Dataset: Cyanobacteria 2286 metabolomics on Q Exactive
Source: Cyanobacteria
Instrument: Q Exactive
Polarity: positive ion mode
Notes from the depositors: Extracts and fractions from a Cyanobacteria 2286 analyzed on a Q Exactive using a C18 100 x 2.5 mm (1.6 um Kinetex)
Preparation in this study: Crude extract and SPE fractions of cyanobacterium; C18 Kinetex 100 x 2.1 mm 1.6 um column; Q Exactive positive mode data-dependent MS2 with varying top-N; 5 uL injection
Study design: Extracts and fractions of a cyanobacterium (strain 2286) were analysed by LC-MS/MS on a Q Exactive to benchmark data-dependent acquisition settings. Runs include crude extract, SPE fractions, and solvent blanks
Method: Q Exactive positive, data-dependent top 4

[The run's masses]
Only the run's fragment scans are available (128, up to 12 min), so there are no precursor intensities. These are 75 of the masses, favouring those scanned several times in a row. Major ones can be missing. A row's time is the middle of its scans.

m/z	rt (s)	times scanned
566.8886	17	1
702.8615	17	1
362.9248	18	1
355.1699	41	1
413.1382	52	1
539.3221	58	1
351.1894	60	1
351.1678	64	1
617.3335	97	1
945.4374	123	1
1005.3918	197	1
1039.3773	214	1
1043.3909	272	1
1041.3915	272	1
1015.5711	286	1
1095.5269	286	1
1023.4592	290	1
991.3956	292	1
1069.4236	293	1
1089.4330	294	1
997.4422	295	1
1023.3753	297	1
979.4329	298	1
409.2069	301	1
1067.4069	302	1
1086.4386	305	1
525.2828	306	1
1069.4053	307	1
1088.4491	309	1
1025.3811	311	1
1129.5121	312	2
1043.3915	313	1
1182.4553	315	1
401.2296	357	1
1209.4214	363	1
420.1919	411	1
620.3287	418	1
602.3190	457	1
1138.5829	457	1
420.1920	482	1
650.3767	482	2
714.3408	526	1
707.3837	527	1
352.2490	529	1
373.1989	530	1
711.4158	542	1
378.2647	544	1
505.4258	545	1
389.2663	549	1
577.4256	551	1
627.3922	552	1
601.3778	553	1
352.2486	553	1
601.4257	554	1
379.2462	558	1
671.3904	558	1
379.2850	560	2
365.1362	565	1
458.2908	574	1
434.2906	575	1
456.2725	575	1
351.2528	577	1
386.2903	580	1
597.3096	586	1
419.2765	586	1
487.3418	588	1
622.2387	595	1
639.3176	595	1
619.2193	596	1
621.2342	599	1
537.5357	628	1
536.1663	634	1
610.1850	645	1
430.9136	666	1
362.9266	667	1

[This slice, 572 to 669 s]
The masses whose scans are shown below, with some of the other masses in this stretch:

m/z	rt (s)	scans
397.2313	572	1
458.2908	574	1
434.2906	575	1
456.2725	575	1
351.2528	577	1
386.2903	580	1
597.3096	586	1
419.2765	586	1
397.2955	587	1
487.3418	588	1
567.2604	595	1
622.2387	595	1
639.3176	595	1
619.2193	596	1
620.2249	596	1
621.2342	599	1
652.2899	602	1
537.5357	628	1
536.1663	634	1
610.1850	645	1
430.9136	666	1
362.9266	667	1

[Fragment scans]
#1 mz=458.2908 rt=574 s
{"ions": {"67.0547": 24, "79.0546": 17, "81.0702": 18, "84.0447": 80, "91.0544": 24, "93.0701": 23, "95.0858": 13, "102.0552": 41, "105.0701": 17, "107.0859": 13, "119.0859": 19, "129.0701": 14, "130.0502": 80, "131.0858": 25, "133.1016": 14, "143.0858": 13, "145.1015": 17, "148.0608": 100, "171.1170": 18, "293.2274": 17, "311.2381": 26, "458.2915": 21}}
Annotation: Likely formula C27H39NO5 ([M+H]+, ion C27H40NO5+). Class: Carboxylic acids and derivatives.
Peaks: 458.2915 C27H40NO5+ precursor; 311.2381 C22H31O+ loss of C5H9NO4; 293.2274 C22H29+ loss of C5H11NO5; 171.1170 C13H15+; 148.0608 C5H10NO4+; 145.1015 C11H13+; 143.0858 C11H11+; 133.1016 C10H13+; 131.0858 C10H11+; 130.0502 C5H8NO3+; 129.0701 C10H9+; 119.0859 C9H11+; 107.0859 C8H11+; 105.0701 C8H9+; 102.0552 C4H8NO2+; 95.0858 C7H11+; 93.0701 C7H9+; 91.0544 C7H7+; 84.0447 C4H6NO+; 81.0702 C6H9+; 79.0546 C6H7+; 67.0547 C5H7+

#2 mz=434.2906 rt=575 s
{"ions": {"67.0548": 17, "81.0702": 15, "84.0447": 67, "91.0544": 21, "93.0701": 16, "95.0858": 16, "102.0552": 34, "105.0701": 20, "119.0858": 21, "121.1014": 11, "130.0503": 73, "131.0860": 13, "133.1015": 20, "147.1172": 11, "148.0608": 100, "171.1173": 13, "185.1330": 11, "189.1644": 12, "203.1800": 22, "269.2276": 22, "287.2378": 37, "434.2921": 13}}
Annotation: Probably FA 20:4 amide of glutamic acid, C25H39NO5, as [M+H]+.
Peaks: 434.2921 C25H40NO5+ precursor; 287.2378 C20H31O+ loss of C5H9NO4; 269.2276 C20H29+ loss of C5H11NO5; 203.1800 C15H23+; 189.1644 C14H21+; 185.1330 C14H17+; 171.1173 C13H15+; 148.0608 C5H10NO4+; 147.1172 C11H15+; 133.1015 C10H13+; 131.0860 C10H11+; 130.0503 C5H8NO3+; 121.1014 C9H13+; 119.0858 C9H11+; 105.0701 C8H9+; 102.0552 C4H8NO2+; 95.0858 C7H11+; 93.0701 C7H9+; 91.0544 C7H7+; 84.0447 C4H6NO+; 81.0702 C6H9+; 67.0548 C5H7+

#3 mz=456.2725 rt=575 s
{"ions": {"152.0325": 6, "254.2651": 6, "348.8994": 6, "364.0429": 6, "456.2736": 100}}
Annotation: Elutes with scan 2, and together they fit one molecule, C25H39NO5, as [M+H]+ there and [M+Na]+ here. The ion is then C25H39NNaO5+.

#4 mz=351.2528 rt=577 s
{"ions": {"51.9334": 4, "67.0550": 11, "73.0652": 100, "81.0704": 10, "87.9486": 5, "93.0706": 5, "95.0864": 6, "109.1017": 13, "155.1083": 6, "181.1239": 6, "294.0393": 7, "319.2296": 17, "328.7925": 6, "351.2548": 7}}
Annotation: Tentative composition C21H35O4+.
Peaks: 351.2548 C21H35O4+ precursor; 109.1017 C8H13+; 95.0864 C7H11+; 93.0706 C7H9+; 81.0704 C6H9+; 73.0652 C4H9O+; 67.0550 C5H7+

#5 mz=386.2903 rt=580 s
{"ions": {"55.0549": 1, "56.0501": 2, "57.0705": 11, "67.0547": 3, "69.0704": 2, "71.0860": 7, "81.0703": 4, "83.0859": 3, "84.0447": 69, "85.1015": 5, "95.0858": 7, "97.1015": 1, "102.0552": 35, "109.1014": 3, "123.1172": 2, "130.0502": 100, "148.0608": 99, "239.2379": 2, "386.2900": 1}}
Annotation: [M+H]+ of C21H39NO5; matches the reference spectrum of CCCCCCCCCCCCCCCC(=O)NC(CCC(=O)O)C(=O)O. The spectrum does not place double bonds or branches.
Peaks: 386.2900 C21H40NO5+ precursor; 148.0608 C5H10NO4+; 130.0502 C5H8NO3+; 123.1172 C9H15+; 109.1014 C8H13+; 102.0552 C4H8NO2+; 97.1015 C7H13+; 95.0858 C7H11+; 85.1015 C6H13+; 84.0447 C4H6NO+; 83.0859 C6H11+; 81.0703 C6H9+; 71.0860 C5H11+; 69.0704 C5H9+; 67.0547 C5H7+; 57.0705 C4H9+; 56.0501 C3H6N+; 55.0549 C4H7+

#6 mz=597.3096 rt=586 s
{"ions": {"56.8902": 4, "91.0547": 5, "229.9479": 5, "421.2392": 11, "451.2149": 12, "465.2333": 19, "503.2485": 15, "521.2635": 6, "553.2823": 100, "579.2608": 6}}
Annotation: Tentative formulas, best first: C25H50NaO14+ 0.18.

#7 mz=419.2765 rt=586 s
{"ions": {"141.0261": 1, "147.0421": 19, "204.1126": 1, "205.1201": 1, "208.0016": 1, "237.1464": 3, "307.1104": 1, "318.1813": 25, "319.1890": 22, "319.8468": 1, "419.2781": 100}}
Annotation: Likely formula C23H40O5 ([M+Na]+, ion C23H40NaO5+).
Peaks: 419.2781 C23H40NaO5+ precursor; 319.1890 C17H28NaO4+ loss of C6H12O; 318.1813 C17H27NaO4+•; 237.1464 C12H22NaO3+ loss of C11H18O2; 205.1201 C11H18NaO2+; 147.0421 C7H8NaO2+

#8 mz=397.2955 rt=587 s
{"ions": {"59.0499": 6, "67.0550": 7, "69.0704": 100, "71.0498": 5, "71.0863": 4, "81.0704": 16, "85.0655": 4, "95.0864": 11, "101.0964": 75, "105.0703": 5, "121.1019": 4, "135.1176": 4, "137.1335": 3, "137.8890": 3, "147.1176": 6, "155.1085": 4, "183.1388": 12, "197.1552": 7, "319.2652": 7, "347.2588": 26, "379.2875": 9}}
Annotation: Elutes with scan 7, and together they fit one molecule, C23H40O5, as [M+Na]+ there and [M+H]+ here. The ion is then C23H41O5+.
Peaks: 379.2875 C23H39O4+ loss of H2O; 347.2588 C22H35O3+; 319.2652 C21H35O2+ loss of C2H6O3; 197.1552 C12H21O2+; 183.1388 C11H19O2+; 147.1176 C11H15+; 121.1019 C9H13+; 105.0703 C8H9+; 101.0964 C6H13O+; 95.0864 C7H11+; 81.0704 C6H9+; 71.0498 C4H7O+; 69.0704 C5H9+; 67.0550 C5H7+; 59.0499 C3H7O+

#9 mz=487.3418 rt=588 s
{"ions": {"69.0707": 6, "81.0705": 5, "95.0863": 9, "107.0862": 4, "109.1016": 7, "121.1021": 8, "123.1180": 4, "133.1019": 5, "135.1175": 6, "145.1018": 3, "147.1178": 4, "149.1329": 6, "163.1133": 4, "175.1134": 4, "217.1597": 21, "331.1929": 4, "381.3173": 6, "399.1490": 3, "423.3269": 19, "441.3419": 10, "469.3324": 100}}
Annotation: Composition C30H47O5+; not identified further.
Peaks: 469.3324 C30H45O4+ loss of H2O; 423.3269 C29H43O2+ loss of CH2O2 + H2O; 381.3173 C27H41O+ loss of C3H6O4; 331.1929 C20H27O4+ loss of C10H20O; 217.1597 C15H21O+; 149.1329 C11H17+; 147.1178 C11H15+; 135.1175 C10H15+; 133.1019 C10H13+; 123.1180 C9H15+; 121.1021 C9H13+; 109.1016 C8H13+; 107.0862 C8H11+; 95.0863 C7H11+; 81.0705 C6H9+; 69.0707 C5H9+

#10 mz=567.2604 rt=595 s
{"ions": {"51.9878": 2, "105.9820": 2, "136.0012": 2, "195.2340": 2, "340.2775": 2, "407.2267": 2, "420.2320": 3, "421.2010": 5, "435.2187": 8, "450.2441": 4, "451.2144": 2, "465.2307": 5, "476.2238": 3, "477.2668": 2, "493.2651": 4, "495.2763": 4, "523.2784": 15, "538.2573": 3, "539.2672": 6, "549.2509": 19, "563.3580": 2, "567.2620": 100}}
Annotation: Likely formula C33H34N4O5 ([M+H]+, ion C33H35N4O5+). Class: Tetrapyrroles and derivatives.
Peaks: 567.2620 C33H35N4O5+ precursor; 549.2509 C33H33N4O4+ loss of H2O; 539.2672 C32H35N4O4+ loss of CO; 538.2573 C32H34N4O4+•; 495.2763 C31H35N4O2+ loss of C2O3; 477.2668 C31H33N4O+ loss of C2H2O4; 476.2238 C32H30NO3+ loss of CH5N3O2; 465.2307 C29H29N4O2+ loss of C4H6O3; 451.2144 C28H27N4O2+ loss of C5H8O3; 450.2441 C31H32NO2+ loss of C2H3N3O3; 435.2187 C28H27N4O+ loss of C5H8O4; 420.2320 C30H30NO+ loss of C3H5N3O4; 407.2267 C29H29NO+•
Structure candidates for C33H34N4O5 [M+H]+, most likely first: C=Cc1c2[nH]c(c1C)C=C1NC(=C3c4[nH]c(c(C)c4C(=O)C3C(=O)O)C=c3[nH]c(c(C)c3C)=C2)C(CCC(=O)O)C1C (8%); C=CC1=c2cc(C)c([nH]2)=Cc2[nH]c(c(CCC(=O)O)c2C)C=c2[nH]c(c(C)c2CCC(=O)O)=C(C=O)c2cc(C)c1[nH]2 (4%); other (88%)

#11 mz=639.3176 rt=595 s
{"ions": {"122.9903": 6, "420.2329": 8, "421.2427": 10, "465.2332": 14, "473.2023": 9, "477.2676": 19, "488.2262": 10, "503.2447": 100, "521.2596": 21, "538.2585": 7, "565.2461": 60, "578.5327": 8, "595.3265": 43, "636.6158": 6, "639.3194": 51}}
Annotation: Tentative composition C37H43N4O6+. This scan alone may not settle the call.
Peaks: 639.3194 C37H43N4O6+ precursor; 595.3265 C36H43N4O4+ loss of CO2; 565.2461 C33H33N4O5+ loss of C4H10O; 538.2585 C34H36NO5+ loss of C3H7N3O; 521.2596 C34H35NO4+•; 477.2676 C31H33N4O+ loss of C6H10O5; 465.2332 C34H29N2+; 420.2329 C30H30NO+

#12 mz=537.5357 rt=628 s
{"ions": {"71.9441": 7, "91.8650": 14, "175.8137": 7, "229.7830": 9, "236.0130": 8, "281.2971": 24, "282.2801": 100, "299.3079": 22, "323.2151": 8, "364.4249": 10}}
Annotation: Tentatively N-[2-(hexadecanoylamino)ethyl]hexadecanamide, CCCCCCCCCCCCCCCC(=O)NCCNC(=O)CCCCCCCCCCCCCCC or a related isomer (C34H68N2O2, [M+H]+). Class: Fatty Acyls. This scan alone may not settle the call.
Peaks: 299.3079 C18H39N2O+; 282.2801 C18H36NO+; 281.2971 C18H37N2+

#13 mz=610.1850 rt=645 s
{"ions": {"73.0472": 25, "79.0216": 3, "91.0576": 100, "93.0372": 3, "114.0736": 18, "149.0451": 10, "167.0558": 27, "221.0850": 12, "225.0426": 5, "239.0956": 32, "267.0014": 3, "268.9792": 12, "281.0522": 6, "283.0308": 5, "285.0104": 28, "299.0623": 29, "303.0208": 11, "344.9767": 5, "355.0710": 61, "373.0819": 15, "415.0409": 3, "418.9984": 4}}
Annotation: Likely siloxane background ion.

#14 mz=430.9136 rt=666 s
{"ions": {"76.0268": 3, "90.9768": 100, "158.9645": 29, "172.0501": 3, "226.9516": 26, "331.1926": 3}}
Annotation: Likely salt cluster ion.

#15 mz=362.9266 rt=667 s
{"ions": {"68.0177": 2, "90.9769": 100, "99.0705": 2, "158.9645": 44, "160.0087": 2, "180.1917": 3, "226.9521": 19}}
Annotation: Likely salt cluster ion.

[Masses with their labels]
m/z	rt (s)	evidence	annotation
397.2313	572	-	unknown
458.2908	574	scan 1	probably C27H39NO5 [M+H]+
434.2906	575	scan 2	likely FA 20:4 amide of glutamic acid, C25H39NO5 [M+H]+
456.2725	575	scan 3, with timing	probably [M+Na]+ of the molecule that gives 434.2906 (likely FA 20:4 amide of glutamic acid)
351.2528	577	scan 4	tentatively C21H35O4+
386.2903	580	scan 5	putatively CCCCCCCCCCCCCCCC(=O)NC(CCC(=O)O)C(=O)O or an isomer, C21H39NO5 [M+H]+
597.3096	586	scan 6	unknown
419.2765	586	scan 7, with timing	probably [M+Na]+ of the molecule that gives 397.2955 (C23H40O5)
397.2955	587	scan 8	probably C23H40O5 [M+H]+
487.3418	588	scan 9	C30H47O5+
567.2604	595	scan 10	probably C33H34N4O5 [M+H]+
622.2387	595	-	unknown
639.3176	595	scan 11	tentatively C37H43N4O6+
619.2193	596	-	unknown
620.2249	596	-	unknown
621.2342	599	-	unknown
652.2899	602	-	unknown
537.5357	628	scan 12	tentatively N-[2-(hexadecanoylamino)ethyl]hexadecanamide or an isomer, C34H68N2O2 [M+H]+, usually a lab contaminant
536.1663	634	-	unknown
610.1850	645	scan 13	probably a siloxane background ion
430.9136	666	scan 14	probably a salt cluster ion
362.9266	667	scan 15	probably a salt cluster ion

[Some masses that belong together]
- At 575 s, 2 masses probably come from one molecule, likely FA 20:4 amide of glutamic acid (C25H39NO5): 434.2906 [M+H]+ and 456.2725 [M+Na]+.
- At 587 s, 2 masses probably come from one molecule, C23H40O5: 397.2955 [M+H]+ and 419.2765 [M+Na]+.